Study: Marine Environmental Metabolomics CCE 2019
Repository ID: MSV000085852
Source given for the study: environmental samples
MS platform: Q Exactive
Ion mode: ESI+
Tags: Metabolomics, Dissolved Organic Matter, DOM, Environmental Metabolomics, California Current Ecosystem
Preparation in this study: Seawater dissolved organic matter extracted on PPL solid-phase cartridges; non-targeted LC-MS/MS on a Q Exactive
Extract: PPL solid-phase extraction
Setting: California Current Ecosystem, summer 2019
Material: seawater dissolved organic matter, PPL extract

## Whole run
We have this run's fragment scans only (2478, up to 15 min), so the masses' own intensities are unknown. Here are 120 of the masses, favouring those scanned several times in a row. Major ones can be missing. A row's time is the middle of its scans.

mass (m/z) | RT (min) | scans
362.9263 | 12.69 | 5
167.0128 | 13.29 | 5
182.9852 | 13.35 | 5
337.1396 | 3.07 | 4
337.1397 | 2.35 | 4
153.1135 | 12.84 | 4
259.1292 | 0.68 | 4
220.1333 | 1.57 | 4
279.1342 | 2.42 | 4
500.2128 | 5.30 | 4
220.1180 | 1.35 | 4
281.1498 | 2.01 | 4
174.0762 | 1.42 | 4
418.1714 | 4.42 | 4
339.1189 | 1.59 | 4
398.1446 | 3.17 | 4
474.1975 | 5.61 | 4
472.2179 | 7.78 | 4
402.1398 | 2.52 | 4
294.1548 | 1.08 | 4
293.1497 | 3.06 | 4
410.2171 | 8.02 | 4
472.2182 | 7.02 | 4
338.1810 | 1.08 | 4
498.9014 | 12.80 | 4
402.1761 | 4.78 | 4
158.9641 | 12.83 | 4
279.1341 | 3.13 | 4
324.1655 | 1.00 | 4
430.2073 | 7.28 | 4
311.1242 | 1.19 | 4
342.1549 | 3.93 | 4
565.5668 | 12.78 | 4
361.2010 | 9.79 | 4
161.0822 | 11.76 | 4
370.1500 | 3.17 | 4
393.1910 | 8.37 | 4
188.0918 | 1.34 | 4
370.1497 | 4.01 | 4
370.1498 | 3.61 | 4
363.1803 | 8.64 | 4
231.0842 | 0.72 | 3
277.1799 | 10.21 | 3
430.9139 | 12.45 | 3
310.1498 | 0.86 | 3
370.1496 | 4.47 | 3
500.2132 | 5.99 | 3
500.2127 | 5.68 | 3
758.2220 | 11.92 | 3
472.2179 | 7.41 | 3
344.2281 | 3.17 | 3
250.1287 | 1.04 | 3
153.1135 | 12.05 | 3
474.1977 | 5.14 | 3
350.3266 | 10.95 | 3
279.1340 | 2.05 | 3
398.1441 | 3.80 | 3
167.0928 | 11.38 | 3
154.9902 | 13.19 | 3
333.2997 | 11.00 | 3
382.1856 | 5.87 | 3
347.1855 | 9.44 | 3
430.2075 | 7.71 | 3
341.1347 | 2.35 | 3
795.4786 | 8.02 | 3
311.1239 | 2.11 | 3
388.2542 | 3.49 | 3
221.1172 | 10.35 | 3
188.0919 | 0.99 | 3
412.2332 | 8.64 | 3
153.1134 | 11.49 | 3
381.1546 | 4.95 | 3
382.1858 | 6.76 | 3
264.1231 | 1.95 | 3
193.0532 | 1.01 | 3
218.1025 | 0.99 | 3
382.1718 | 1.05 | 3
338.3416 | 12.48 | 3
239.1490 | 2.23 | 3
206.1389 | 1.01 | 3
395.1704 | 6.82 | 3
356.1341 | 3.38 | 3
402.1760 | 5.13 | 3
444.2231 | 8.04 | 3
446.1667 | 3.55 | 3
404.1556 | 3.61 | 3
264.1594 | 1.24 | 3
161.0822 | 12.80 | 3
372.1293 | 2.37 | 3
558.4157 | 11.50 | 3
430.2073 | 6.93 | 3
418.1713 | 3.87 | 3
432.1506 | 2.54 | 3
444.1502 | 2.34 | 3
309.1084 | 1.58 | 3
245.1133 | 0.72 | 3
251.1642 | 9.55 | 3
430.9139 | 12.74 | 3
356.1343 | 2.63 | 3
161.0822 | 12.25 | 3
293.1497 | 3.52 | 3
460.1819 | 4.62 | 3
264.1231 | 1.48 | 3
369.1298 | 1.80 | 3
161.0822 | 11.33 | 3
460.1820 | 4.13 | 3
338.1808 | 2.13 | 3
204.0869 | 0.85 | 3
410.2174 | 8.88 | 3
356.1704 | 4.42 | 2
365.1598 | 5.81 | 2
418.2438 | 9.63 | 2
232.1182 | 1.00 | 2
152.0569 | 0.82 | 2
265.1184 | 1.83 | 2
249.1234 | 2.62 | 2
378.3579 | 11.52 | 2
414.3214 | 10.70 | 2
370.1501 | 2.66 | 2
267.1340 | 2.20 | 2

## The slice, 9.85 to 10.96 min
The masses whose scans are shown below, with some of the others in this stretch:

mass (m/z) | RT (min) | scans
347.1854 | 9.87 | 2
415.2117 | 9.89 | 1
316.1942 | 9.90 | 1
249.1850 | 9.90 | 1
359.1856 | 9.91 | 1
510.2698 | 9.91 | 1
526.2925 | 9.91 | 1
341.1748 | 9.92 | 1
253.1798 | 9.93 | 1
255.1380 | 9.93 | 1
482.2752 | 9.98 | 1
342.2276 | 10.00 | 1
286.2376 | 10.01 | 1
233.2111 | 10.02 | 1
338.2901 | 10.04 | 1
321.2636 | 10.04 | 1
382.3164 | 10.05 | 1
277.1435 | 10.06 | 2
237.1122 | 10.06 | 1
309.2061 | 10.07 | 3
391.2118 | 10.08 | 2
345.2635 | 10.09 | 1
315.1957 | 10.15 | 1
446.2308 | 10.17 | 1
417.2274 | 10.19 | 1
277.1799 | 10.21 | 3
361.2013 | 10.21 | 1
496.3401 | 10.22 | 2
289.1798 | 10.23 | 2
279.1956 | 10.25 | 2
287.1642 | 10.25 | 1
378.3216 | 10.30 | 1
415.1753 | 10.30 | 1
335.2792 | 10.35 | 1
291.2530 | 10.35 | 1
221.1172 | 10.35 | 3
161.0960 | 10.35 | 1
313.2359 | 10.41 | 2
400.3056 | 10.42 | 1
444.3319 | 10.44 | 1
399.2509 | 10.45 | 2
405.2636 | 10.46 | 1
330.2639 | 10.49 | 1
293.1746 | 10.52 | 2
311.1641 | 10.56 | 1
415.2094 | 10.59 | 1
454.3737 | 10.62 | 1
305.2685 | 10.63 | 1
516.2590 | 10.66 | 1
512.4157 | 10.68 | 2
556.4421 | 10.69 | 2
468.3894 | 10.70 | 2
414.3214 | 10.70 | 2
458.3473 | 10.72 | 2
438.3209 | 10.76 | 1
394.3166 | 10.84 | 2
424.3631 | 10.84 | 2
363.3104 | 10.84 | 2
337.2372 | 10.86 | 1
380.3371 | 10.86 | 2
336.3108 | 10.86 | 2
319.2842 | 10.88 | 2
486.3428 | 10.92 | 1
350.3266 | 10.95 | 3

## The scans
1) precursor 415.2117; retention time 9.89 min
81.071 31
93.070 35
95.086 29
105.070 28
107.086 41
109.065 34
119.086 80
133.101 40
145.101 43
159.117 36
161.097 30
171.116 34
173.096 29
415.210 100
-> Assigned product ions: 145.101 C11H13+, 119.086 C9H11+, 107.086 C8H11+. Composition C24H31O6+; not identified further.

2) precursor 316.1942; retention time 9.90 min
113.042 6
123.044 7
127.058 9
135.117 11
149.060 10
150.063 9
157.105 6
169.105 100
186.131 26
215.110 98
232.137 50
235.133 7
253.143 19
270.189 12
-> Assigned product ions: 270.189 C15H28NOS+, 232.137 C11H22NO2S+, 215.110 C11H19O2S+, 186.131 C10H20NS+, 169.105 C10H17S+, 135.117 C10H15+. Likely formula C16H29NO3S ([M+H]+, ion C16H30NO3S+).

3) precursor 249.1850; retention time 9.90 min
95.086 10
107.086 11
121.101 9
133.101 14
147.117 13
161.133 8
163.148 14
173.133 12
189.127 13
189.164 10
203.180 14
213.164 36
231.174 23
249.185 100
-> Fragments: 231.174 C16H23O+, 213.164 C16H21+, 163.148 C12H19+. Composition C16H25O2+; not identified further.

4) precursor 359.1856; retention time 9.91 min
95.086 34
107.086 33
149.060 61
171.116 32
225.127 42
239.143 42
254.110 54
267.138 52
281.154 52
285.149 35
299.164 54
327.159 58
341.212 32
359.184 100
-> Fragments: 327.159 C20H23O4+, 299.164 C19H23O3+, 281.154 C19H21O2+, 267.138 C18H19O2+, 225.127 C16H17O+, 149.060 C9H9O2+. Composition C21H27O5+; not identified further.

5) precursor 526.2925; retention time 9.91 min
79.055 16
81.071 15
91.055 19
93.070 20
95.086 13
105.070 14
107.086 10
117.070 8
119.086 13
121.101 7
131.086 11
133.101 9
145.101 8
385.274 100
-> Assigned ions: 385.274 C25H37O3+, 93.070 C7H9+, 91.055 C7H7+. [M+H]+ of LPE 22:6, C27H44NO7P (rule-based lipid annotation).

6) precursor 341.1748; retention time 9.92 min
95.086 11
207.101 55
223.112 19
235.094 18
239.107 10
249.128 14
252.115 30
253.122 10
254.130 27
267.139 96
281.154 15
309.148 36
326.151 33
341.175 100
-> Peaks explained: 281.154 C19H21O2+, 267.139 C18H19O2+, 253.122 C17H17O2+, 249.128 C18H17O+, 223.112 C16H15O+, 95.086 C7H11+. Composition C21H25O4+; not identified further.

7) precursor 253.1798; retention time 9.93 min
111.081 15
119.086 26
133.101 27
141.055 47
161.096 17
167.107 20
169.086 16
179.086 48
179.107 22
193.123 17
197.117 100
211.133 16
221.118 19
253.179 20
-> Fragment formulas: 197.117 C11H17O3+, 179.107 C11H15O2+, 167.107 C10H15O2+, 141.055 C7H9O3+, 133.101 C10H13+, 119.086 C9H11+. Likely formula C15H24O3 ([M+H]+, ion C15H25O3+).

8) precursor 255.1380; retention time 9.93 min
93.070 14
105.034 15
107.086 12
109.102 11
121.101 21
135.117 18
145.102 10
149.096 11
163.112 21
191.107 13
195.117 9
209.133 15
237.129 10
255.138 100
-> Assigned product ions: 163.112 C11H15O+, 135.117 C10H15+, 121.101 C9H13+. Composition C17H19O2+; not identified further.

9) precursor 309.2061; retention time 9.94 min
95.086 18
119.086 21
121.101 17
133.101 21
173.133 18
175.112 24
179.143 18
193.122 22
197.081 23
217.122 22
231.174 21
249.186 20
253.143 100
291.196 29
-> Fragments: 291.196 C18H27O3+, 253.143 C14H21O4+, 231.174 C16H23O+, 197.081 C10H13O4+, 193.122 C12H17O2+, 175.112 C12H15O+. Composition C18H29O4+; not identified further.

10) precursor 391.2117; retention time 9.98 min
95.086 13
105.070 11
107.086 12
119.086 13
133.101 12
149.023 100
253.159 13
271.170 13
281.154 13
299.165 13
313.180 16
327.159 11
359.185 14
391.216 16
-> Fragments: 359.185 C21H27O5+, 313.180 C20H25O3+, 299.165 C19H23O3+, 281.154 C19H21O2+, 149.023 C8H5O3+, 95.086 C7H11+. Composition C22H31O6+; not identified further.

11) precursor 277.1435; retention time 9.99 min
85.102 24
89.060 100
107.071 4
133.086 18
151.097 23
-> Assigned ions: 151.097 C6H15O4+, 85.102 C6H13+. Best ion formula, uncertain: C16H21O4+.

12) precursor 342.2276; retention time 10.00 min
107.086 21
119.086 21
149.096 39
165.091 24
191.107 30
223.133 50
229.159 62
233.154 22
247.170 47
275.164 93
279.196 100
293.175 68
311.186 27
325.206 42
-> Fragments: 293.175 C17H25O4+, 279.196 C17H27O3+, 275.164 C17H23O3+. Likely formula C18H28O5 ([M+NH4]+, ion C18H32NO5+).

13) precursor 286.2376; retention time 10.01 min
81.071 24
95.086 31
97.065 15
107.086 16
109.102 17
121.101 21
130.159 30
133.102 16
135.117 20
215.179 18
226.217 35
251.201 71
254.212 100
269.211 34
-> Fragments: 254.212 C15H28NO2+, 251.201 C16H27O2+, 226.217 C14H28NO+. Composition C16H32NO3+; not identified further.

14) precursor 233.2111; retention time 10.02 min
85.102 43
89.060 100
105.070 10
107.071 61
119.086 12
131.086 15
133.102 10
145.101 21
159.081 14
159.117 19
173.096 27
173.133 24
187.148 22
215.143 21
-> Assigned ions: 107.071 C4H11O3+, 85.102 C6H13+. Likely formula C13H28O3 ([M+H]+, ion C13H29O3+).

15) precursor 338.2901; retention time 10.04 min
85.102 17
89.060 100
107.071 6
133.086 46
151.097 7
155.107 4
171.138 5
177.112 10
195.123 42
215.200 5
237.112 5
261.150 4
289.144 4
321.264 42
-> Fragment formulas: 321.264 C17H37O5+, 195.123 C8H19O5+, 151.097 C6H15O4+, 85.102 C6H13+. Likely formula C17H36O5 ([M+NH4]+, ion C17H40NO5+). Class: Organooxygen compounds.
Ranked candidates for C17H36O5 [M+NH4]+: 2-[2-[2-(2-nonoxyethoxy)ethoxy]ethoxy]ethanol, CCCCCCCCCOCCOCCOCCOCCO: 34%; 2-[2-[2-[2-(7-methyloctoxy)ethoxy]ethoxy]ethoxy]ethanol, CC(C)CCCCCCOCCOCCOCCOCCO: 6%; other: 60%

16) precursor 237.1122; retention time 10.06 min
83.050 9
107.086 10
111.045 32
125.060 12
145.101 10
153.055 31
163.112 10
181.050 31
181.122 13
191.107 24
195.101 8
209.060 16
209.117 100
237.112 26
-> Composition C13H17O4+; not identified further.

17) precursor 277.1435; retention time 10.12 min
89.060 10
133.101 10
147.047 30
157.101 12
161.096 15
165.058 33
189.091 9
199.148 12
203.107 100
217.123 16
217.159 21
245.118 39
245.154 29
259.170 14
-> Peaks explained: 245.118 C15H17O3+, 217.123 C14H17O2+, 203.107 C13H15O2+, 161.096 C11H13O+. Composition C16H21O4+; not identified further.

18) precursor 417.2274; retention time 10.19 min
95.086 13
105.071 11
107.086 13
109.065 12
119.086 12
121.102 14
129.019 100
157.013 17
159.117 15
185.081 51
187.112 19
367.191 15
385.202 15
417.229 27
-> Fragment formulas: 185.081 C9H13O4+, 129.019 C5H5O4+. Composition C24H33O6+; not identified further.

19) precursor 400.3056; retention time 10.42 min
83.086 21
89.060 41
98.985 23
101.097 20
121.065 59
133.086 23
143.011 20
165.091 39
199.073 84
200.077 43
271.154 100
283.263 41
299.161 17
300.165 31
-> Assigned ions: 283.263 C18H35O2+, 271.154 C14H23O5+, 165.091 C10H13O2+, 121.065 C8H9O+. Likely formula C22H38O5 ([M+NH4]+, ion C22H42NO5+).
Ranked candidates for C22H38O5 [M+NH4]+: Triton X-45(n=4), CC(C)(C)CC(C)(C)c1ccc(OCCOCCOCCOCCO)cc1: 44%; other: 56%

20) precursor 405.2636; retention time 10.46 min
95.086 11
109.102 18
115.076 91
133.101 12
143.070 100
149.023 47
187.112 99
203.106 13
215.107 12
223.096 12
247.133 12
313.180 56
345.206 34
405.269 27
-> Likely formula C24H36O5 ([M+H]+, ion C24H37O5+).

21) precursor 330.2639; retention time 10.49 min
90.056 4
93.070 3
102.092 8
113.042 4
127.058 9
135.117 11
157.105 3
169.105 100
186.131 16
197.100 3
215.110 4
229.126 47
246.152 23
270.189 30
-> Best ion formula, uncertain: C18H36NO4+. Much of the strong signal is not assigned to this ion.

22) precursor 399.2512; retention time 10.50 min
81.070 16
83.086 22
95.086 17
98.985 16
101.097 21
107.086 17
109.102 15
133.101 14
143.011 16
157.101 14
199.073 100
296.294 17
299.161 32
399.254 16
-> Fragments: 199.073 C6H16O5P+, 83.086 C6H11+. [M+H]+ of C18H39O7P, probably Tri(butoxyethyl)phosphate, CCCCOCCOP(=O)(OCCOCCCC)OCCOCCCC.
Ranked candidates for C18H39O7P [M+H]+: Tri(butoxyethyl)phosphate, CCCCOCCOP(=O)(OCCOCCCC)OCCOCCCC: 79%; tris(6-hydroxyhexyl) phosphate, O=P(OCCCCCCO)(OCCCCCCO)OCCCCCCO: 8%; tris[2-(2-methylpropoxy)ethyl] phosphate, CC(C)COCCOP(=O)(OCCOCC(C)C)OCCOCC(C)C: 5%; other: 8%

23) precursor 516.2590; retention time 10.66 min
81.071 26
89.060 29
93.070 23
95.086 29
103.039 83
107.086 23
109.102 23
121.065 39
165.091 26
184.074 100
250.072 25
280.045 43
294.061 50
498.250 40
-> Peaks explained: 498.250 C28H36NO7+, 294.061 C13H12NO7+, 280.045 C12H10NO7+, 121.065 C8H9O+, 103.039 C4H7O3+, 95.086 C7H11+. The ion is best explained as C28H38NO8+.

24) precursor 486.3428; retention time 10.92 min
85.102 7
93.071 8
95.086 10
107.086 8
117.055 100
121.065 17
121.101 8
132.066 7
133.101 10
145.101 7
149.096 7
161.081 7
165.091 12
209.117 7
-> Fragments: 165.091 C10H13O2+, 133.101 C10H13+, 121.065 C8H9O+, 117.055 C5H9O3+. Composition C26H48NO7+; not identified further.

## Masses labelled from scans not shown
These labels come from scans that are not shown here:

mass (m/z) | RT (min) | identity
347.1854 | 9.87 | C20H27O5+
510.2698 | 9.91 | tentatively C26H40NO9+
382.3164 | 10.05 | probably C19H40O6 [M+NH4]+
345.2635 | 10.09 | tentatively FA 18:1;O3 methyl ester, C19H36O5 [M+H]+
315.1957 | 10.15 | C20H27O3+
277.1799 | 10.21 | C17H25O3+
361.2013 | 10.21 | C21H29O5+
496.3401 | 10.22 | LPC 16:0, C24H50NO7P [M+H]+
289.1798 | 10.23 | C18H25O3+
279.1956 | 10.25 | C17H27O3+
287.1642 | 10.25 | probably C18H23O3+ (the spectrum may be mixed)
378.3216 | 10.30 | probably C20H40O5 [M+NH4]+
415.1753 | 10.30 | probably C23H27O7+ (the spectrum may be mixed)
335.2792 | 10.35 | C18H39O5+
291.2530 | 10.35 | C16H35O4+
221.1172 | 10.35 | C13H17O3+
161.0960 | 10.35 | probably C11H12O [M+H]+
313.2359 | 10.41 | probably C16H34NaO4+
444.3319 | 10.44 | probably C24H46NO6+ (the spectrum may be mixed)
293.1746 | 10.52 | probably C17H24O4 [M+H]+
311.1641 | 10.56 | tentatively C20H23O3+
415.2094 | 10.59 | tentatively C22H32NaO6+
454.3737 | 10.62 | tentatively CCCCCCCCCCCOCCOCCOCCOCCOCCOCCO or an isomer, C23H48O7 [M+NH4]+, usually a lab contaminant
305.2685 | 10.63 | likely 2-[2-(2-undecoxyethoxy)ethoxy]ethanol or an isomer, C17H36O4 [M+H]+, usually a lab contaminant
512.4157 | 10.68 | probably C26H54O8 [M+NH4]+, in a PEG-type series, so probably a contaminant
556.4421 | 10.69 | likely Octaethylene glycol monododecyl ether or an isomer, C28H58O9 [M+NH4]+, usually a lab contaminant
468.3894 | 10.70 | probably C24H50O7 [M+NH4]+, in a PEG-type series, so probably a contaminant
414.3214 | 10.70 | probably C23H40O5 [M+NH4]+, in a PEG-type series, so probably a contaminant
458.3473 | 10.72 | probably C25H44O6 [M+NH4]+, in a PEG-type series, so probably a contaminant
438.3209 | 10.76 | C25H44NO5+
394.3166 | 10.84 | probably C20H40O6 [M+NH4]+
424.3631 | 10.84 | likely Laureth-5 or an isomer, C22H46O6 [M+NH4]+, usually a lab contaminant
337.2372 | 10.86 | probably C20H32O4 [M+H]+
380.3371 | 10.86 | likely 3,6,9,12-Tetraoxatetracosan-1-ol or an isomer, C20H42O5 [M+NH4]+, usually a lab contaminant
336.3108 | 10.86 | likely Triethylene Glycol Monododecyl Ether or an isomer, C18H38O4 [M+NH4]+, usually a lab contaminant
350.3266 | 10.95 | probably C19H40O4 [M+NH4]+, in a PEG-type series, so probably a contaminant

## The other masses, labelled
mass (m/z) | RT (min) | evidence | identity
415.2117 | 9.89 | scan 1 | C24H31O6+
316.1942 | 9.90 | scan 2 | probably C16H29NO3S [M+H]+
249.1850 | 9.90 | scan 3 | C16H25O2+
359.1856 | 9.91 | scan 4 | C21H27O5+
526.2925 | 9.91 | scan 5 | LPE 22:6, C27H44NO7P [M+H]+
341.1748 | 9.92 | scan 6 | C21H25O4+
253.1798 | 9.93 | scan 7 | probably C15H24O3 [M+H]+
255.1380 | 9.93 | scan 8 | C17H19O2+
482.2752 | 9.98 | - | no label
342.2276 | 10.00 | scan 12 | probably C18H28O5 [M+NH4]+
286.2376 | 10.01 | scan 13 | C16H32NO3+
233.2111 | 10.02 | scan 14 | probably C13H28O3 [M+H]+
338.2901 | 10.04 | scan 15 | probably C17H36O5 [M+NH4]+
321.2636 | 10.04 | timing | probably [M+H]+ of the molecule that gives 338.2901 (C17H36O5)
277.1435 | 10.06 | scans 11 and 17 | tentatively C16H21O4+
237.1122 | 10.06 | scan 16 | C13H17O4+
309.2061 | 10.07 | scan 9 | C18H29O4+
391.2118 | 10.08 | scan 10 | C22H31O6+
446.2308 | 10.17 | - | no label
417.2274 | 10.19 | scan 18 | C24H33O6+
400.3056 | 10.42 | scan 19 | probably C22H38O5 [M+NH4]+
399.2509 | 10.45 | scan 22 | likely Tri(butoxyethyl)phosphate, C18H39O7P [M+H]+, usually a lab contaminant
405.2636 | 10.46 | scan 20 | probably C24H36O5 [M+H]+
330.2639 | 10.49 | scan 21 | tentatively C18H36NO4+ (the spectrum may be mixed)
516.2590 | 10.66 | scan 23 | C28H38NO8+
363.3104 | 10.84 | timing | probably [M+H]+ of the molecule that gives 380.3371 (likely 3,6,9,12-Tetraoxatetracosan-1-ol or an isomer), usually a lab contaminant
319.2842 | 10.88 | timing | probably [M+H]+ of the molecule that gives 336.3108 (likely Triethylene Glycol Monododecyl Ether or an isomer), usually a lab contaminant
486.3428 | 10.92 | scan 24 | C26H48NO7+

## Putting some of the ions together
- At 10.04 min, 2 masses probably come from one molecule, C17H36O5: 338.2901 [M+NH4]+ and 321.2636 [M+H]+.
- At 10.86 min, 2 masses probably come from one molecule, likely 3,6,9,12-Tetraoxatetracosan-1-ol or an isomer (C20H42O5), usually a lab contaminant: 380.3371 [M+NH4]+ and 363.3104 [M+H]+.
- At 10.86 min, 2 masses probably come from one molecule, likely Triethylene Glycol Monododecyl Ether or an isomer (C18H38O4), usually a lab contaminant: 336.3108 [M+NH4]+ and 319.2842 [M+H]+.